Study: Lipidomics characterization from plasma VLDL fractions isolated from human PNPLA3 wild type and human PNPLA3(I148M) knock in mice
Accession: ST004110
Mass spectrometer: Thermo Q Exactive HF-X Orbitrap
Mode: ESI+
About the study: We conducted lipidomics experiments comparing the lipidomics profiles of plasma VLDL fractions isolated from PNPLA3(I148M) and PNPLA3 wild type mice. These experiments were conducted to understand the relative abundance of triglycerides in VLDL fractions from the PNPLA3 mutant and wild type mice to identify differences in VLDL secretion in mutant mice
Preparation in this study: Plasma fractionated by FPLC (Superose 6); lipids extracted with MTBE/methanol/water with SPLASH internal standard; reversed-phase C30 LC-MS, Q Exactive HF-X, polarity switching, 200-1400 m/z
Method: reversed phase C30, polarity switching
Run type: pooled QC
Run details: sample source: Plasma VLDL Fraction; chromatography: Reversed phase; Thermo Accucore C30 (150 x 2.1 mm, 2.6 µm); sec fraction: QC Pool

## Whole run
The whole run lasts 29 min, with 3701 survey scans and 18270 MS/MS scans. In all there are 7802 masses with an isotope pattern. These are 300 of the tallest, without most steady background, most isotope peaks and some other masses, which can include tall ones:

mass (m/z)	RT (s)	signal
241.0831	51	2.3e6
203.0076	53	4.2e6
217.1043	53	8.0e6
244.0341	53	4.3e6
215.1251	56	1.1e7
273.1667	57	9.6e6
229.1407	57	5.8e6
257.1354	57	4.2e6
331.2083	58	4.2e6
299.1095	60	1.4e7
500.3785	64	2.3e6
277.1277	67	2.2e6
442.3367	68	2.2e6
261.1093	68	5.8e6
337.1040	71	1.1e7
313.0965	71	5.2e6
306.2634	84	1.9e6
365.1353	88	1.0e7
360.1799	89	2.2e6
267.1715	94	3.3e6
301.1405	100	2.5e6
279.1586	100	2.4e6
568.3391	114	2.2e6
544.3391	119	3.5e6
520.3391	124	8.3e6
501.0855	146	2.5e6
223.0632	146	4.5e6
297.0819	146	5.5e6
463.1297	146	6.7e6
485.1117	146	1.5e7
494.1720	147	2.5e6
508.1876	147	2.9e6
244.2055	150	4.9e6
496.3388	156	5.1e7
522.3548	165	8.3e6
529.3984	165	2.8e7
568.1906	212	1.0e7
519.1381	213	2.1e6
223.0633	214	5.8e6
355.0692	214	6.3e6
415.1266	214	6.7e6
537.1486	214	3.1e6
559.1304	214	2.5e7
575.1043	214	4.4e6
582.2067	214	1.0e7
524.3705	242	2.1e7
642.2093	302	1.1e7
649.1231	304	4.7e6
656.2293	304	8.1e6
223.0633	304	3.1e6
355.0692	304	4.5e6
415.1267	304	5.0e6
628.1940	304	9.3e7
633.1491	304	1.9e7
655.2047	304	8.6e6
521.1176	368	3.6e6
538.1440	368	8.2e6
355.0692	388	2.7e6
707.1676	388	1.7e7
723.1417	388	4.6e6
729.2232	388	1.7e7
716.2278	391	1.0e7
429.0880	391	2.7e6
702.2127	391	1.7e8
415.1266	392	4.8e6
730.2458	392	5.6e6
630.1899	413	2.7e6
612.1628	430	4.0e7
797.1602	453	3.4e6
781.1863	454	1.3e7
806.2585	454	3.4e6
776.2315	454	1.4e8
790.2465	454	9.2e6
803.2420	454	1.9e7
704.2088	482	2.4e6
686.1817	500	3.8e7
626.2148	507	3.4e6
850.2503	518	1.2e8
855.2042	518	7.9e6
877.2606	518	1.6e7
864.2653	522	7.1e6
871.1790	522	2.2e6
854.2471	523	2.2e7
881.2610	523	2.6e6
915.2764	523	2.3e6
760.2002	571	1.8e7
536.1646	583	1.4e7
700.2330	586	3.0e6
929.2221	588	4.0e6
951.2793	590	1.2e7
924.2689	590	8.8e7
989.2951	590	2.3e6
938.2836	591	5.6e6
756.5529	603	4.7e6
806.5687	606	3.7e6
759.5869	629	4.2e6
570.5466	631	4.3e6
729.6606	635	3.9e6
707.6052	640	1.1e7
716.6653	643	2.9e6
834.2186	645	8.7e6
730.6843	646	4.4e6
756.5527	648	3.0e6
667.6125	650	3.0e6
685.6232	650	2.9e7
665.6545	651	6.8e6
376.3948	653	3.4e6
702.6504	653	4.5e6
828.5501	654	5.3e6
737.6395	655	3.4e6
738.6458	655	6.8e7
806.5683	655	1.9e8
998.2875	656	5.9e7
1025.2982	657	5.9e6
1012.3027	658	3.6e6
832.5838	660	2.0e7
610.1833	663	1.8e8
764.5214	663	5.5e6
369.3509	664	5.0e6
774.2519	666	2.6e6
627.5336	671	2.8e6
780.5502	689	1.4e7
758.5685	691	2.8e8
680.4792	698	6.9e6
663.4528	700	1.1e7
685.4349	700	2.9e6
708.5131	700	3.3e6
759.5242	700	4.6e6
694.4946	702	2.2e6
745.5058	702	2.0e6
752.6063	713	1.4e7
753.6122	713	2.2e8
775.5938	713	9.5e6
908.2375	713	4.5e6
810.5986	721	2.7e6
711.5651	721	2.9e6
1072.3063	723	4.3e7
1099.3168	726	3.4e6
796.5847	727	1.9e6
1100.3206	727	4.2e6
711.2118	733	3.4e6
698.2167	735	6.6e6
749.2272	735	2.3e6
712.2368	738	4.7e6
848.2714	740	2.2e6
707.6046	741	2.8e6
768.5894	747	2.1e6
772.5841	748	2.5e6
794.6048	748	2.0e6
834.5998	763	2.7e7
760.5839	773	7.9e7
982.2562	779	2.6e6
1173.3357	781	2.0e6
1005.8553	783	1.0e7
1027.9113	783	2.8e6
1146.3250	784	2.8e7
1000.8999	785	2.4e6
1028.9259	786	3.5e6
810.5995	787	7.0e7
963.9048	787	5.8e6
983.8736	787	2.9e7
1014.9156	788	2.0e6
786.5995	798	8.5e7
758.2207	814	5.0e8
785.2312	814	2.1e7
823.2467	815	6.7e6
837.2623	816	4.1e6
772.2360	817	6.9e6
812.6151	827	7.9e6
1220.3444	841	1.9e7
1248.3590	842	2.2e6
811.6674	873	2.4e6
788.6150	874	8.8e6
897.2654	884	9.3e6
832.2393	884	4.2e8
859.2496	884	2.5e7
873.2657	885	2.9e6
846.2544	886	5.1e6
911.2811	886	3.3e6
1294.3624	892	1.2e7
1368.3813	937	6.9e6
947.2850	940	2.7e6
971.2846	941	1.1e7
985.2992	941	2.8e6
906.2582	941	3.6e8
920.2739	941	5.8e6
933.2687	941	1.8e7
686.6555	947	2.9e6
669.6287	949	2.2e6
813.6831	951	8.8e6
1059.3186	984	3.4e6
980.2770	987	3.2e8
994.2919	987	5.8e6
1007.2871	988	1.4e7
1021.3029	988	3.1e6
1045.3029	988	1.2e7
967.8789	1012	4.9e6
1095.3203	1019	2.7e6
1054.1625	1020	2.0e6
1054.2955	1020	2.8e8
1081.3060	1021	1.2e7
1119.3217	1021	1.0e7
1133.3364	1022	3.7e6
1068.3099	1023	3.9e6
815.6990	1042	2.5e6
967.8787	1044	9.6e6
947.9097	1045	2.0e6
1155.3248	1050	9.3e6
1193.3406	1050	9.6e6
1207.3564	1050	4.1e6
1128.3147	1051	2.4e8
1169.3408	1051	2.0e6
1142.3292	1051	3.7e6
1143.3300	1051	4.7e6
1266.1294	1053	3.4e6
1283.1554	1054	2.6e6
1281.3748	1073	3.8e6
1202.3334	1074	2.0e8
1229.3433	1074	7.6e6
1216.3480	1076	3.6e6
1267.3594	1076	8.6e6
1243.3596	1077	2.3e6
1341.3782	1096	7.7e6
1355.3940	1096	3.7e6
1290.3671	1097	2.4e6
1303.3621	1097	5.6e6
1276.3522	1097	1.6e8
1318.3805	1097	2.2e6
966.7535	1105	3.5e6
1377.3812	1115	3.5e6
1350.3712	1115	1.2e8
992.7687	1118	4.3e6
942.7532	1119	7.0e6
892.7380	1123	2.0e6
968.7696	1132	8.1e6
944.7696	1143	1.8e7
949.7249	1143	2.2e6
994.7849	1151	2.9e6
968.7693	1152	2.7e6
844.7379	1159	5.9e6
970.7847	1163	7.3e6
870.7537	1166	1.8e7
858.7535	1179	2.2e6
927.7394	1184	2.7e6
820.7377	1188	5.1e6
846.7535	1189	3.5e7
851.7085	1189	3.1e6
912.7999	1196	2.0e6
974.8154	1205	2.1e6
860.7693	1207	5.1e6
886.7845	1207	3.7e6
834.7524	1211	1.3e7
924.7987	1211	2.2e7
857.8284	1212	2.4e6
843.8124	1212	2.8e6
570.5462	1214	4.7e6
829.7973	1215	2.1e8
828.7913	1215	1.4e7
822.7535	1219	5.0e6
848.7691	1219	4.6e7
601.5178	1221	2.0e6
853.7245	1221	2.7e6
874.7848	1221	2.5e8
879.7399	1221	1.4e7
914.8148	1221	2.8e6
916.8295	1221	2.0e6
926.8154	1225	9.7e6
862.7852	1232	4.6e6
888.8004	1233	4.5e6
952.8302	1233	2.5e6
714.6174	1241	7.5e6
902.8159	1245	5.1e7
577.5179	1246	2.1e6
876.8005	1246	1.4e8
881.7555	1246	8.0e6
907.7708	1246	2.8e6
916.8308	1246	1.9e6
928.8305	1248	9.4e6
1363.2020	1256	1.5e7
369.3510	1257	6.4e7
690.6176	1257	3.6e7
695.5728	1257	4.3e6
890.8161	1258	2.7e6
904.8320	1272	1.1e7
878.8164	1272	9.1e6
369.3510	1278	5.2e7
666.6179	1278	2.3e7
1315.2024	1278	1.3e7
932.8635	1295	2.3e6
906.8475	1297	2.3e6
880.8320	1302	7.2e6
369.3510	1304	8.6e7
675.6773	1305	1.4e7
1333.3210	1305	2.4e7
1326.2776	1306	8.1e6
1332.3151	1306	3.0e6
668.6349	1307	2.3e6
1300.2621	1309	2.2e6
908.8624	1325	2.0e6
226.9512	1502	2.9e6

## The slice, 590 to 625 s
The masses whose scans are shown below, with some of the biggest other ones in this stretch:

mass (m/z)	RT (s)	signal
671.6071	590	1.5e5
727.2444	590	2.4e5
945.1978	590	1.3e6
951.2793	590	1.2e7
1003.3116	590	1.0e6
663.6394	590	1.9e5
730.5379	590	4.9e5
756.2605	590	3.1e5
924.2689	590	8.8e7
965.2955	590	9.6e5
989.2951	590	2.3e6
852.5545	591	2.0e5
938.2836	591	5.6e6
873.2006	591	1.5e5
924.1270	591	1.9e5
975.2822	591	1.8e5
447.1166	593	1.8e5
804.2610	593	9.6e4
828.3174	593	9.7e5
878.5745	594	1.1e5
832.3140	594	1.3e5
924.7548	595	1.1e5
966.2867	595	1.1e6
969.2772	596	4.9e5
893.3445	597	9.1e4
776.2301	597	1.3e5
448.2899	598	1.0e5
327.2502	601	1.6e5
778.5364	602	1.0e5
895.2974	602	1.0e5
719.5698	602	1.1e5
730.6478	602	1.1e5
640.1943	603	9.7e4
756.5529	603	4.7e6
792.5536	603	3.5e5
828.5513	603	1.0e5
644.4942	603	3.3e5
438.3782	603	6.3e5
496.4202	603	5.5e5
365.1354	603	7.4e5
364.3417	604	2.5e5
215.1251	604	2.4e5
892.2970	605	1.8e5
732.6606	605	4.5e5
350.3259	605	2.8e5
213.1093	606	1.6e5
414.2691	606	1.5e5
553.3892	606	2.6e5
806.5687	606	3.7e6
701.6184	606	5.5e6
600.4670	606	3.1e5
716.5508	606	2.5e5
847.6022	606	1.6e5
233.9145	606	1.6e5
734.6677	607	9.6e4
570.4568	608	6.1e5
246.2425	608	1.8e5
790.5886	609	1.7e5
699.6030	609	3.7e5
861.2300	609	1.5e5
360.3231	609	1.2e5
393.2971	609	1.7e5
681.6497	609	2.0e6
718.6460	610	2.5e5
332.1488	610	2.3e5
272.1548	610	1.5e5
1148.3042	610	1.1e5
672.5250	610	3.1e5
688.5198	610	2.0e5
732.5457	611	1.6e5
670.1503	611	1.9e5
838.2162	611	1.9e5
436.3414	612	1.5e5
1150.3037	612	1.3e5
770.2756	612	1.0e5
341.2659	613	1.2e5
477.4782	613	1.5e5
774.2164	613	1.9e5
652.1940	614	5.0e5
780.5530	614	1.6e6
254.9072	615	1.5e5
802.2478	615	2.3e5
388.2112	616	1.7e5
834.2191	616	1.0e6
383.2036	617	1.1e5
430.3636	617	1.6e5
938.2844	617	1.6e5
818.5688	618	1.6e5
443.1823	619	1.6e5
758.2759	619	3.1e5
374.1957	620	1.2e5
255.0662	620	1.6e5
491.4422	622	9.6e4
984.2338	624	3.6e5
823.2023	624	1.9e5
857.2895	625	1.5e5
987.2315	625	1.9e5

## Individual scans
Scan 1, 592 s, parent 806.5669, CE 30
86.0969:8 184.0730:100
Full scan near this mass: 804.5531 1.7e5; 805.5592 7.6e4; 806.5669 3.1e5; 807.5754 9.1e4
Level 3: PC 38:6 | C46H80NO8P | [M+H]+.
Peaks:
  86.0969 = C5H12N+
  184.0730 = C5H15NO4P+

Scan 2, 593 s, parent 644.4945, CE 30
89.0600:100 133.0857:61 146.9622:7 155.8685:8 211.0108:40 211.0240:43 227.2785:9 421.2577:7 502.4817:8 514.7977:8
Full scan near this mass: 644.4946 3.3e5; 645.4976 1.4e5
[M+NH4]+ of C32H66O11; a weak lead is CCCCCCCCCCCCOCCOCCOCCOCCOCCOCCOCCOCCOCCOCCO or something close to it. Estimated probability 0.53.
Peaks:
  89.0600 = C4H9O2+
  133.0857 = C6H13O3+

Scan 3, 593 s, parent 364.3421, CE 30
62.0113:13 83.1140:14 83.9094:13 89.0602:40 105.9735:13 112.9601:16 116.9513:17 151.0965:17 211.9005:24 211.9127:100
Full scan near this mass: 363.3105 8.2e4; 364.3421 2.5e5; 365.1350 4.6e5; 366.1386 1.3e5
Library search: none. Formula: undetermined. Low-mass fragments fit 151.0965 C6H15O4+, 89.0602 C4H9O2+. Often a marker: 89.0602 (polyethylene glycol unit); isomers are possible.

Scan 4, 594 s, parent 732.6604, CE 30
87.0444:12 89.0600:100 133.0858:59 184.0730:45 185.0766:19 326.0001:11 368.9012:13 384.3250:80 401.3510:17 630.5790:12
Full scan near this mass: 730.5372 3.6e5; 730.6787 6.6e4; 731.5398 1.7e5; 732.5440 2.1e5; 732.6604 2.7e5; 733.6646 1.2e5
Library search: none. Formula: undetermined. Low-mass fragments fit 133.0858 C6H13O3+, 89.0600 C4H9O2+, 87.0444 C4H7O2+. Often a marker: 133.0858 (polyethylene glycol unit), 89.0600 (polyethylene glycol unit); isomers are possible.

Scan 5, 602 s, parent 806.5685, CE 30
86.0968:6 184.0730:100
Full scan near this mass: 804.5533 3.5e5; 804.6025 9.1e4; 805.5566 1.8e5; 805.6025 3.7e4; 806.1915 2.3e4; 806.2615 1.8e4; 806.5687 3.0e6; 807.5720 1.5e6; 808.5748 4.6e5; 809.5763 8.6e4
[M+H]+ of PC 38:6, C46H80NO8P. Estimated probability 0.97.
Peaks:
  86.0968 = C5H12N+
  184.0730 = C5H15NO4P+

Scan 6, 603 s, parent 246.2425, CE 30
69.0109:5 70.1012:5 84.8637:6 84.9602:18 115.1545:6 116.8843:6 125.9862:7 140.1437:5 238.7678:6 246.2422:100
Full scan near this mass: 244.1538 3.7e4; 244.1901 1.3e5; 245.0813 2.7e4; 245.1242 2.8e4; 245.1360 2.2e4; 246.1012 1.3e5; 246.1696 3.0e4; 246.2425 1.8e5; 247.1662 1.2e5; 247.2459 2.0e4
Ion formula probably C14H32NO2+.

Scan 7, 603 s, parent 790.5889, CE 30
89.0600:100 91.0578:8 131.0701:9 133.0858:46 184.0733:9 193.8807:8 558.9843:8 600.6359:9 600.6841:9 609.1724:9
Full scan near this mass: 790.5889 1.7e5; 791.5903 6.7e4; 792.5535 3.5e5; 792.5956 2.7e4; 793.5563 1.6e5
Ion formula probably C39H84NO14+. This spectrum alone may not be enough to confirm it. Estimated probability 0.51.
Peaks:
  89.0600 = C4H9O2+
  131.0701 = C6H11O3+
  133.0858 = C6H13O3+
Possible structures for C39H80O14 [M+NH4]+ (probability):
  CCCCCCCCCCCCCOCCOCCOCCOCCOCCOCCOCCOCCOCCOCCOCCOCCOCCO 0.12
  something else 0.88

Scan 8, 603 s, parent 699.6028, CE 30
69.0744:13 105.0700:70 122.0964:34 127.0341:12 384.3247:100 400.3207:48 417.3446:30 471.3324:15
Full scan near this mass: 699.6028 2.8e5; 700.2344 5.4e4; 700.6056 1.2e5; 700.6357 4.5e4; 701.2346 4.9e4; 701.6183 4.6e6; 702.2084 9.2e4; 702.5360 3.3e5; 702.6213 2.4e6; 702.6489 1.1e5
Reads as siloxane background ion. This scan alone may not settle the call. Estimated probability 0.93.

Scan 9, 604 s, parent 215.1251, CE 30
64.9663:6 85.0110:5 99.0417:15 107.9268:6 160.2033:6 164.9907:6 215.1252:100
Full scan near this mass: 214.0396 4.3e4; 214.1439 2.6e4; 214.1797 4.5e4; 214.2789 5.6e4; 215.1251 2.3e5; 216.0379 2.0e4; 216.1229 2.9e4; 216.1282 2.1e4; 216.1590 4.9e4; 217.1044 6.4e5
Ion formula probably C9H20NaO4+. This scan alone may not settle the call.

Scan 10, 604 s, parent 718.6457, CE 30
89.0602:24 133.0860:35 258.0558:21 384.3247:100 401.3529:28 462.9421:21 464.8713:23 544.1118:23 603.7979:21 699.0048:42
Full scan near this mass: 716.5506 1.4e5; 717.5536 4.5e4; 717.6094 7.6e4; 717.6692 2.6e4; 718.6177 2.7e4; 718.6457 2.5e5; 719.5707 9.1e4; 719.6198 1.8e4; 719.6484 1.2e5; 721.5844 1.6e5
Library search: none. Formula: undetermined. Low-mass fragments fit 133.0860 C6H13O3+, 89.0602 C4H9O2+. Often a marker: 133.0860 (polyethylene glycol unit), 89.0602 (polyethylene glycol unit); isomers are possible.

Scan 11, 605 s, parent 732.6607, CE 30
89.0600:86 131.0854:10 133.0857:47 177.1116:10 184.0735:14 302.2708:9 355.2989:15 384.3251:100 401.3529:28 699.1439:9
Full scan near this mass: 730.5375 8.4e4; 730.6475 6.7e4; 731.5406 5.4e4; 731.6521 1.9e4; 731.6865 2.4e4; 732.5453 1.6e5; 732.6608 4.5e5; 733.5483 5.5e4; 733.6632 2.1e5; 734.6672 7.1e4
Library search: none. Formula: undetermined. Low-mass fragments fit 133.0857 C6H13O3+, 131.0854 C10H11+, 89.0600 C4H9O2+. Often a marker: 133.0857 (polyethylene glycol unit), 89.0600 (polyethylene glycol unit); isomers are possible.

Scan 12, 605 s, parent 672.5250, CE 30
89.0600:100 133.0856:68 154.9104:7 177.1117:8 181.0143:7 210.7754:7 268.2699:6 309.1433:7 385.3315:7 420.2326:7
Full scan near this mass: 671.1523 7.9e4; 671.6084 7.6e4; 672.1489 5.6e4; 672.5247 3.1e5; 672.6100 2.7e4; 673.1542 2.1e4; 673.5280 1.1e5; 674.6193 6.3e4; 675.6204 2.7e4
Ion formula probably C34H74NO11+. This scan alone may not settle the call. Estimated probability 0.73.
Peaks:
  89.0600 = C4H9O2+
  133.0856 = C6H13O3+
  177.1117 = C8H17O4+
  181.0143 = C8H5O5+
Possible structures for C34H70O11 [M+NH4]+ (probability):
  CCCCCCCCCCCCCCOCCOCCOCCOCCOCCOCCOCCOCCOCCOCCO 0.18
  CCCCCCCOCCOCCOCCOCCOCCOCCOCCOCCOCCOCCOCCCCCCC 0.03
  CCCCCCCCOCCOCCOCCOCCOCCOCCOCCOCCOCCOCCOCCCCCC 0.03
  something else 0.76

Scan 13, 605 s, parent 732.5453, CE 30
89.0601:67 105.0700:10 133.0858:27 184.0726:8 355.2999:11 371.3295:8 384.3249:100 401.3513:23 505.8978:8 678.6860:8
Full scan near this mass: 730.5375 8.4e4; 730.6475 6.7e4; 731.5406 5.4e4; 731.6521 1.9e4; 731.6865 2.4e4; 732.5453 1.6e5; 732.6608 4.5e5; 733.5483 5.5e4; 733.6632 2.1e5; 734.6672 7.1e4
Ion formula probably C36H78NO13+. This spectrum alone may not be enough to confirm it. Estimated probability 0.72. The spectrum may be mixed.
Peaks:
  89.0601 = C4H9O2+
  105.0700 = C8H9+
  133.0858 = C6H13O3+
  355.2999 = C25H39O+

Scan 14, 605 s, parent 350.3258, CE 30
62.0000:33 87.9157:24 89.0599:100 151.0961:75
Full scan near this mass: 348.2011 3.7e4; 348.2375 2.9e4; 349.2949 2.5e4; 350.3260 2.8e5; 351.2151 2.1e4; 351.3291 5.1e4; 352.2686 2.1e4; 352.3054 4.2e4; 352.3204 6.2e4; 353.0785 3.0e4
[M+NH4]+ of C19H40O4; a weak lead is 2-[2-(2-tridecoxyethoxy)ethoxy]ethanol, CCCCCCCCCCCCCOCCOCCOCCO or something close to it. Estimated probability 0.52.
Peaks:
  151.0961 = C6H15O4+

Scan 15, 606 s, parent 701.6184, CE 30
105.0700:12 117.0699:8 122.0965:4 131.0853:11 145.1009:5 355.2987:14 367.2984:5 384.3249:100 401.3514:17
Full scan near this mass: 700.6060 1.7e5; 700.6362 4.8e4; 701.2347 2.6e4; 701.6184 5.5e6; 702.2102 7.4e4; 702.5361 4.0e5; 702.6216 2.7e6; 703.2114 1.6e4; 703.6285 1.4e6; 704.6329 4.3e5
Ion formula probably C44H81N2O4+. Estimated probability 0.67. Likely class: Fatty Acyls.
Peaks:
  105.0700 = C8H9+
  117.0699 = C9H9+
  122.0965 = C8H12N+
  131.0853 = C10H11+
  145.1009 = C11H13+
Possible structures for C44H80N2O4 [M+H]+ (probability):
  CCCCCCC(O)CCCCCCCCCCC(=O)NCc1cccc(CNC(=O)CCCCCCCCCCC(O)CCCCCC)c1 0.51
  something else 0.49

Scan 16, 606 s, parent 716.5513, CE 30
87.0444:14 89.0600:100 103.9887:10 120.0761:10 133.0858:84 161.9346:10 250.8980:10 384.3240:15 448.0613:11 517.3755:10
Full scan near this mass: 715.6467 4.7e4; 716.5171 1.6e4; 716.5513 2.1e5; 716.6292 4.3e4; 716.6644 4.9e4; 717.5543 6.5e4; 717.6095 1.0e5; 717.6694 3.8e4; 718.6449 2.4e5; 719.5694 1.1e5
Ion formula probably C36H78NO12+. Estimated probability 0.53.
Peaks:
  87.0444 = C4H7O2+
  89.0600 = C4H9O2+
  133.0858 = C6H13O3+

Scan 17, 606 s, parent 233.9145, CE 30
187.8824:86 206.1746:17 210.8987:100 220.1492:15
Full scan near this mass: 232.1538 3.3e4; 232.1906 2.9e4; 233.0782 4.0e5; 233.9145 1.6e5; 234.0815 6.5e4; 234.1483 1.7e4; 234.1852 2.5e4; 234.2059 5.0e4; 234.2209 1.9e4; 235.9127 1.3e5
Reads as inorganic or metal-containing ion. Estimated probability 0.65. The spectrum may be mixed.

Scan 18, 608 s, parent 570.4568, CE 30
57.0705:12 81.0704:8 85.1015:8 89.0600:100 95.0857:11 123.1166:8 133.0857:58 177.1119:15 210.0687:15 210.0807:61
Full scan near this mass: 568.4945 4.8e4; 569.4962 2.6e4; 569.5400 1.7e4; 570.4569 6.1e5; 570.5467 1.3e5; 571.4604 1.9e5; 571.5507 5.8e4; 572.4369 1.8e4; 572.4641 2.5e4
[M+NH4]+ of C29H60O9; a weak lead is CCCCCCCCCCCCCOCCOCCOCCOCCOCCOCCOCCOCCO or something close to it. Estimated probability 0.51.
Peaks:
  57.0705 = C4H9+
  81.0704 = C6H9+
  85.1015 = C6H13+
  89.0600 = C4H9O2+
  95.0857 = C7H11+
  123.1166 = C9H15+
  133.0857 = C6H13O3+
  177.1119 = C8H17O4+
Possible structures for C29H60O9 [M+NH4]+ (probability):
  CCCCCCCCCCCCCOCCOCCOCCOCCOCCOCCOCCOCCO 0.38
  CC(C)CCCCCCCCCCOCCOCCOCCOCCOCCOCCOCCOCCO 0.03
  something else 0.59

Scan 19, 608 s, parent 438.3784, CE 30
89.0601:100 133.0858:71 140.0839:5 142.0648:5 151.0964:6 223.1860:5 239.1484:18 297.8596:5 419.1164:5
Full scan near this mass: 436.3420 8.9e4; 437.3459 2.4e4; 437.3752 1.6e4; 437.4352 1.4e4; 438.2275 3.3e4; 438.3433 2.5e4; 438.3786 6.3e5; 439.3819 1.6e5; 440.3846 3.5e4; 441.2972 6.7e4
Ion C23H52NO6+, likely [M+NH4]+ of C23H48O6; structure open. Estimated probability 0.88.
Peaks:
  151.0964 = C6H15O4+
  239.1484 = C10H23O6+
Possible structures for C23H48O6 [M+NH4]+ (probability):
  2-[2-[2-[2-(2-tridecoxyethoxy)ethoxy]ethoxy]ethoxy]ethanol, CCCCCCCCCCCCCOCCOCCOCCOCCOCCO 0.13
  CCCCCCCCCCCC(C)OCCOCCOCCOCCOCCO (in silico) 0.08
  CCCCCCCC(CCCCC)OCCOCCOCCOCCOCCO 0.03
  something else 0.76

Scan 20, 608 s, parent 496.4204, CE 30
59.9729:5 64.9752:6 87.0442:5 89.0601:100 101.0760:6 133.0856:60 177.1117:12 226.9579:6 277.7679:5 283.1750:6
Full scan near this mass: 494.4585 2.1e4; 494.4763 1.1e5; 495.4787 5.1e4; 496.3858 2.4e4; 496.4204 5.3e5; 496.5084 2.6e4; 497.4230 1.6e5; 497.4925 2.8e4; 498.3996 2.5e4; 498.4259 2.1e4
Ion C26H58NO7+, likely [M+NH4]+ of C26H54O7; structure open. Estimated probability 0.87.
Peaks:
  87.0442 = C4H7O2+
  283.1750 = C12H27O7+

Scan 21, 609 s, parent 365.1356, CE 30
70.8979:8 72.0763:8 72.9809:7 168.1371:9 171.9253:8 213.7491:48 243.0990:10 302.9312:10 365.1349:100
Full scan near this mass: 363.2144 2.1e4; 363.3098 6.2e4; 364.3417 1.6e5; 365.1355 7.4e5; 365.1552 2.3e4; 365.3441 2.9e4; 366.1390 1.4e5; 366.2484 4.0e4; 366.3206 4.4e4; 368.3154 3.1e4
Ion formula probably C20H22NaO5+. Another ion of the same compound would help confirm this.

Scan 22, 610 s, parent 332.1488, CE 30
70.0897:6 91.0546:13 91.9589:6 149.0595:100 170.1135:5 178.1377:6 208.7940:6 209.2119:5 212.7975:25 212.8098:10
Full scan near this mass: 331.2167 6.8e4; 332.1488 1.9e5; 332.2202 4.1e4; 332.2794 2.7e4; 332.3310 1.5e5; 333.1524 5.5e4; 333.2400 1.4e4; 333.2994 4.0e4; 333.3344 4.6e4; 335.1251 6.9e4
The ion is C18H22NO5+. Estimated probability 0.91.
Peaks:
  91.0546 = C7H7+
  149.0595 = C9H9O2+

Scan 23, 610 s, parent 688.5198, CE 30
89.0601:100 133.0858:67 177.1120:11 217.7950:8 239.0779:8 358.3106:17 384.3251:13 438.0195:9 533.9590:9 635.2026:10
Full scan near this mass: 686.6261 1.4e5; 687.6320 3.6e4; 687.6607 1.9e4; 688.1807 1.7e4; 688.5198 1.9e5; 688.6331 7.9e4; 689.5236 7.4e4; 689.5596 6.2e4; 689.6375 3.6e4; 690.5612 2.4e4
Ion C34H74NO12+, likely [M+NH4]+ of C34H70O12; structure open. Estimated probability 0.83. Likely class: Organooxygen compounds. This scan alone may not settle the call.
Peaks:
  89.0601 = C4H9O2+
  133.0858 = C6H13O3+
  177.1120 = C8H17O4+
  358.3106 = C24H40NO+
Possible structures for C34H70O12 [M+NH4]+ (probability):
  CCCCCCCCCCCCOCCOCCOCCOCCOCCOCCOCCOCCOCCOCCOCCO 0.29
  CCCCCCCCCCC(C)OCCOCCOCCOCCOCCOCCOCCOCCOCCOCCOCCO (in silico) 0.03
  something else 0.68

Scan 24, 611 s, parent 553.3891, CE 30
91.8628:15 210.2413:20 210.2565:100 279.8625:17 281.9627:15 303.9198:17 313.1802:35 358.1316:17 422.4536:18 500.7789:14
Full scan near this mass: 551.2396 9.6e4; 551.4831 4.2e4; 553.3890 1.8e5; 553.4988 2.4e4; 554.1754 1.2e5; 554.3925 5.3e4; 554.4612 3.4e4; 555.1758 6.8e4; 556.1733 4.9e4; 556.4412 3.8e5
The ion is C30H58NaO5S+. Another ion of the same compound would help confirm this. Much of the strong signal is not assigned to this ion.

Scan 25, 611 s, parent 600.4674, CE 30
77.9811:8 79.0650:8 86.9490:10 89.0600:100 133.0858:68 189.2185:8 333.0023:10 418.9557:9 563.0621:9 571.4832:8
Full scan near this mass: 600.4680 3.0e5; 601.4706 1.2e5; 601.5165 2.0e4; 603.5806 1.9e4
[M+NH4]+ of C30H62O10; a weak lead is Polidocanol, CCCCCCCCCCCCOCCOCCOCCOCCOCCOCCOCCOCCOCCO or something close to it. Estimated probability 0.56. Likely class: Organooxygen compounds.
Peaks:
  89.0600 = C4H9O2+
  133.0858 = C6H13O3+

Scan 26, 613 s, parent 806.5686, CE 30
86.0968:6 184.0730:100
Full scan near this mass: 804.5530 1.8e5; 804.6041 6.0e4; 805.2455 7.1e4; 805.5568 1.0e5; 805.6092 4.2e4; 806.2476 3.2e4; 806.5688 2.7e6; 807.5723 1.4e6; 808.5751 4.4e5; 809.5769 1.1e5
PC 38:6, C46H80NO8P, [M+H]+; phosphatidylcholine by its class-specific fragments.
Peaks:
  86.0968 = C5H12N+
  184.0730 = C5H15NO4P+

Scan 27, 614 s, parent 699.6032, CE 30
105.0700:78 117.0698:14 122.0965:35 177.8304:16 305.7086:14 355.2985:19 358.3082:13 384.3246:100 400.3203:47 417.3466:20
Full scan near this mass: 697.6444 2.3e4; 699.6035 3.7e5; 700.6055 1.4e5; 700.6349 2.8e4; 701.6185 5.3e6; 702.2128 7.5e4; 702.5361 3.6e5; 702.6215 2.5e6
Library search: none. Ranked ion formulas (unconfirmed): C44H79N2O4+ 0.18. Low-mass fragments fit 122.0965 C8H12N+, 117.0698 C9H9+, 105.0700 C8H9+.

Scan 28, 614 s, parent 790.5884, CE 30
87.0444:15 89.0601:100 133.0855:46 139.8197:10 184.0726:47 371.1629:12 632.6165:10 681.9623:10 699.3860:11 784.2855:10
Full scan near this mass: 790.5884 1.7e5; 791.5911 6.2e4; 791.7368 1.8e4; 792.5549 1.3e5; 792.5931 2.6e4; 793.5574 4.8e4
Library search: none. Formula: undetermined. Low-mass fragments fit 89.0601 C4H9O2+, 87.0444 C4H7O2+. Often a marker: 89.0601 (polyethylene glycol unit); isomers are possible.

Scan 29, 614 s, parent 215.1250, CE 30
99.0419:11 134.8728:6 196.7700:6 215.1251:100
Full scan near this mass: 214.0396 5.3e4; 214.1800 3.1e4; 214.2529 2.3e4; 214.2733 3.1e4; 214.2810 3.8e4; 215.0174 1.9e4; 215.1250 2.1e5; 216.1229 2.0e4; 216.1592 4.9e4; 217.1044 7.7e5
Ion formula probably C9H20NaO4+.

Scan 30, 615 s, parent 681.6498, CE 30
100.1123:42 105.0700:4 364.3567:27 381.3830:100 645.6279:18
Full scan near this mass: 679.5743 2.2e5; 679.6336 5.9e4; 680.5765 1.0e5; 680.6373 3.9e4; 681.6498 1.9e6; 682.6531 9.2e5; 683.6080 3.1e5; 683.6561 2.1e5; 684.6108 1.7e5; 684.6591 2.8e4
The ion is C42H85N2O4+.

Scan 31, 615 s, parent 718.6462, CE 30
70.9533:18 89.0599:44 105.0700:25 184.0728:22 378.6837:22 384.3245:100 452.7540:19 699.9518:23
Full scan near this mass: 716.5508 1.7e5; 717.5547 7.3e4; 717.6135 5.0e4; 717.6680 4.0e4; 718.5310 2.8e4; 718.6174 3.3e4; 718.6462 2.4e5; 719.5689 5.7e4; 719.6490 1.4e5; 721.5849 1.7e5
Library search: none. Ranked ion formulas (unconfirmed): C42H89NO5P+ 0.16. Low-mass fragments fit 105.0700 C8H9+, 89.0599 C4H9O2+. Often a marker: 89.0599 (polyethylene glycol unit); isomers are possible.

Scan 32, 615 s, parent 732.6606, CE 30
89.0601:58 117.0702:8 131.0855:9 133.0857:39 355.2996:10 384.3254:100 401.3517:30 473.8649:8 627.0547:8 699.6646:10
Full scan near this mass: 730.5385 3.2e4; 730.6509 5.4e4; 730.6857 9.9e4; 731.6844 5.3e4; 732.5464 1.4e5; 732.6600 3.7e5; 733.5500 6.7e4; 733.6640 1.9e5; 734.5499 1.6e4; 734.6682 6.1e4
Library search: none. Formula: undetermined. Low-mass fragments fit 133.0857 C6H13O3+, 131.0855 C10H11+, 117.0702 C9H9+, 89.0601 C4H9O2+. Often a marker: 133.0857 (polyethylene glycol unit), 89.0601 (polyethylene glycol unit); isomers are possible.

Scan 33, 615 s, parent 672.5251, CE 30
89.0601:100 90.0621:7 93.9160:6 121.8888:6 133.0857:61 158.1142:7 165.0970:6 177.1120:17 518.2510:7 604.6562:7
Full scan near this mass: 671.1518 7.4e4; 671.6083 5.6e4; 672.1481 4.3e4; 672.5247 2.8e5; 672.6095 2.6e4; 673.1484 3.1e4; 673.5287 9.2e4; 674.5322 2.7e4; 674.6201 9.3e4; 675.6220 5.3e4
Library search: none. Formula: undetermined. Low-mass fragments fit 133.0857 C6H13O3+, 89.0601 C4H9O2+. Often a marker: 133.0857 (polyethylene glycol unit), 89.0601 (polyethylene glycol unit); isomers are possible.

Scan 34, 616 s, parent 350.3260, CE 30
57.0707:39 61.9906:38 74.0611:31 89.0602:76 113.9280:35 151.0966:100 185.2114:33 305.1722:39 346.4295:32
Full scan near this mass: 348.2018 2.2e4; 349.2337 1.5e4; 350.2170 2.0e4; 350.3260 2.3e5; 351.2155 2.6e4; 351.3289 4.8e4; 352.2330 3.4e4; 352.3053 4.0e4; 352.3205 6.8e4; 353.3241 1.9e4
[M+NH4]+ of C19H40O4; a weak lead is 2-[2-(2-tridecoxyethoxy)ethoxy]ethanol, CCCCCCCCCCCCCOCCOCCOCCO or something close to it. Estimated probability 0.60.
Peaks:
  57.0707 = C4H9+
  151.0966 = C6H15O4+

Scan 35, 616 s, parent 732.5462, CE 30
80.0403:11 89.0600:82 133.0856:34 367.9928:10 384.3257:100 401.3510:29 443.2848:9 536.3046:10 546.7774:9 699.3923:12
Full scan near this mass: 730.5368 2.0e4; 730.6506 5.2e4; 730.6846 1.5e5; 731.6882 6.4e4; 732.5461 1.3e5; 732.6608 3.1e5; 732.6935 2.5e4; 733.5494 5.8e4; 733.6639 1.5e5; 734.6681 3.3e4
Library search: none. Formula: undetermined. Low-mass fragments fit 133.0856 C6H13O3+, 89.0600 C4H9O2+. Often a marker: 133.0856 (polyethylene glycol unit), 89.0600 (polyethylene glycol unit); isomers are possible. The spectrum may be mixed.

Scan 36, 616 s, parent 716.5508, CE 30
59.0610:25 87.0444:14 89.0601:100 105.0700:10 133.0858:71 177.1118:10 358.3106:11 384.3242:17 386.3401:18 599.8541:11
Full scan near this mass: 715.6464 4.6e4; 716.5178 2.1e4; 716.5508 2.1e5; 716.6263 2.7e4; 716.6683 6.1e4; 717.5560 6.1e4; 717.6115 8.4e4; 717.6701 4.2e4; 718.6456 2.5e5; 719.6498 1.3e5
Ion C36H78NO12+, likely [M+NH4]+ of C36H74O12; structure open. Estimated probability 0.74.
Peaks:
  87.0444 = C4H7O2+
  89.0601 = C4H9O2+
  105.0700 = C8H9+
  133.0858 = C6H13O3+
  177.1118 = C8H17O4+
  358.3106 = C24H40NO+
Possible structures for C36H74O12 [M+NH4]+ (probability):
  CCCCCCCCCCCCCCOCCOCCOCCOCCOCCOCCOCCOCCOCCOCCOCCO 0.12
  CCCCCCCCCCCCOCCCCOCCOCCOCCOCCOCCOCCOCCOCCOCCOCCO 0.04
  something else 0.84

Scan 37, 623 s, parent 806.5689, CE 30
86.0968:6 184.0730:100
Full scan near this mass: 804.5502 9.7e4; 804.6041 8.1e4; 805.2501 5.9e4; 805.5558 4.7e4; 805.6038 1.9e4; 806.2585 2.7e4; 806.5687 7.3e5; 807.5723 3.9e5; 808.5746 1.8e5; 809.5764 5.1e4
phosphatidylcholine; PC 38:6; C46H80NO8P; [M+H]+.
Peaks:
  86.0968 = C5H12N+
  184.0730 = C5H15NO4P+

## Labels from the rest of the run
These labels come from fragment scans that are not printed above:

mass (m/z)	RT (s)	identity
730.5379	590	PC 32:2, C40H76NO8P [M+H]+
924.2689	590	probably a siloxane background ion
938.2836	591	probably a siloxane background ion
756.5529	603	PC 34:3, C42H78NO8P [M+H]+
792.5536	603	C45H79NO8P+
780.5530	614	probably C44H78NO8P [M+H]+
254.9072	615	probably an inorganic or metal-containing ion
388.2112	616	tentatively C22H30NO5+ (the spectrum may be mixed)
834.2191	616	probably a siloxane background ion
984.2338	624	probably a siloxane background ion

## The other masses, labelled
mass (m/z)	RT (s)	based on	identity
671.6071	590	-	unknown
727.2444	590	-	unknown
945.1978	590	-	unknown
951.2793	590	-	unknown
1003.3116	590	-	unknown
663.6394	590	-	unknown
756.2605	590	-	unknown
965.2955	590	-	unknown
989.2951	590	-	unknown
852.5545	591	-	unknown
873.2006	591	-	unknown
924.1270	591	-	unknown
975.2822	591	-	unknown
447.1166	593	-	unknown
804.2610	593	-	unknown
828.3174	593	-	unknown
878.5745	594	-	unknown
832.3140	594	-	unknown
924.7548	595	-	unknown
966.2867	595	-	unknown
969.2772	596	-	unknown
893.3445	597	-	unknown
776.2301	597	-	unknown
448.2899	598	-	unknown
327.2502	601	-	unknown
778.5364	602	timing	probably [M+Na]+ of the molecule that gives 756.5529 (PC 34:3)
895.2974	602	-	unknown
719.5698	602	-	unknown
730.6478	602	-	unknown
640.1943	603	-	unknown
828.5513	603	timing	probably [M+Na]+ of the molecule that gives 806.5687 (PC 38:6)
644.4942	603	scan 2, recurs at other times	tentatively CCCCCCCCCCCCOCCOCCOCCOCCOCCOCCOCCOCCOCCOCCO or an isomer, C32H66O11 [M+NH4]+, usually a lab contaminant (perhaps background, or a peak's tail)
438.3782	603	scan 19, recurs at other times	probably C23H48O6 [M+NH4]+ (perhaps background, or a peak's tail)
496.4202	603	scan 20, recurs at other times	probably C26H54O7 [M+NH4]+ (perhaps background, or a peak's tail)
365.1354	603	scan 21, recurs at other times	tentatively C20H22NaO5+ (perhaps background, or a peak's tail)
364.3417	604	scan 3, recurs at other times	unknown (perhaps background, or a peak's tail)
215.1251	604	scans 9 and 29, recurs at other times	tentatively C9H20NaO4+ (perhaps background, or a peak's tail)
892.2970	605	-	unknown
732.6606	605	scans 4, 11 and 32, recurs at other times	unknown (perhaps background, or a peak's tail)
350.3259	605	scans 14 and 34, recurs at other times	tentatively 2-[2-(2-tridecoxyethoxy)ethoxy]ethanol or an isomer, C19H40O4 [M+NH4]+, usually a lab contaminant (perhaps background, or a peak's tail)
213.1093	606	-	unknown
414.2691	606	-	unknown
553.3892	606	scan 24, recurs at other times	probably C30H58NaO5S+ (the spectrum may be mixed) (perhaps background, or a peak's tail)
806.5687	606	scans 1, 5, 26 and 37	PC 38:6, C46H80NO8P [M+H]+
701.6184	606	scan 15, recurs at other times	tentatively C44H81N2O4+ (perhaps background, or a peak's tail)
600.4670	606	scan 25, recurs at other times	tentatively Polidocanol or an isomer, C30H62O10 [M+NH4]+, usually a lab contaminant (perhaps background, or a peak's tail)
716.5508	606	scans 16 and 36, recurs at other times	probably C36H74O12 [M+NH4]+ (perhaps background, or a peak's tail)
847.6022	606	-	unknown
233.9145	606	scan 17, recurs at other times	probably an inorganic or metal-containing ion (perhaps background, or a peak's tail)
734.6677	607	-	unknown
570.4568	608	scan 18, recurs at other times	tentatively CCCCCCCCCCCCCOCCOCCOCCOCCOCCOCCOCCOCCO or an isomer, C29H60O9 [M+NH4]+, usually a lab contaminant (perhaps background, or a peak's tail)
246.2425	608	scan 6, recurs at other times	tentatively C14H32NO2+ (perhaps background, or a peak's tail)
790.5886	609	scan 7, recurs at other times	tentatively C39H84NO14+ (perhaps background, or a peak's tail)
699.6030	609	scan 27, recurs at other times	unknown (perhaps background, or a peak's tail)
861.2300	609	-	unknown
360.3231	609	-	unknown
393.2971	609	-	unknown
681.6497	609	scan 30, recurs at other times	probably C42H85N2O4+ (perhaps background, or a peak's tail)
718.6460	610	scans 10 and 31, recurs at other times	unknown (perhaps background, or a peak's tail)
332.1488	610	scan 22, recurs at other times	C18H22NO5+ (perhaps background, or a peak's tail)
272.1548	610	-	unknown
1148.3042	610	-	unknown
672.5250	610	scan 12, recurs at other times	tentatively C34H74NO11+ (perhaps background, or a peak's tail)
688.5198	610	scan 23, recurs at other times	probably C34H70O12 [M+NH4]+ (perhaps background, or a peak's tail)
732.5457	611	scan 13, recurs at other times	tentatively C36H78NO13+ (the spectrum may be mixed) (perhaps background, or a peak's tail)
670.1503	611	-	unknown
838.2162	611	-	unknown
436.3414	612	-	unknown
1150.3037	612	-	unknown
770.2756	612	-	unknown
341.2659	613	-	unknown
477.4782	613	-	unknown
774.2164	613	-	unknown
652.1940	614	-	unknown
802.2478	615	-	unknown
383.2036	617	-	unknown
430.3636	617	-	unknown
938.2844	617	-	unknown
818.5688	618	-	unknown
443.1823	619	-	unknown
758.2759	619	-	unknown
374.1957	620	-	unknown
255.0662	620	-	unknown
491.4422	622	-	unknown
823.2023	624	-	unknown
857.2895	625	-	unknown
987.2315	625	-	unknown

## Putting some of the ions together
- At 603 s, 2 masses probably come from one molecule, PC 34:3 (C42H78NO8P): 756.5529 [M+H]+ and 778.5364 [M+Na]+.
- At 606 s, 2 masses probably come from one molecule, PC 38:6 (C46H80NO8P): 806.5687 [M+H]+ and 828.5513 [M+Na]+.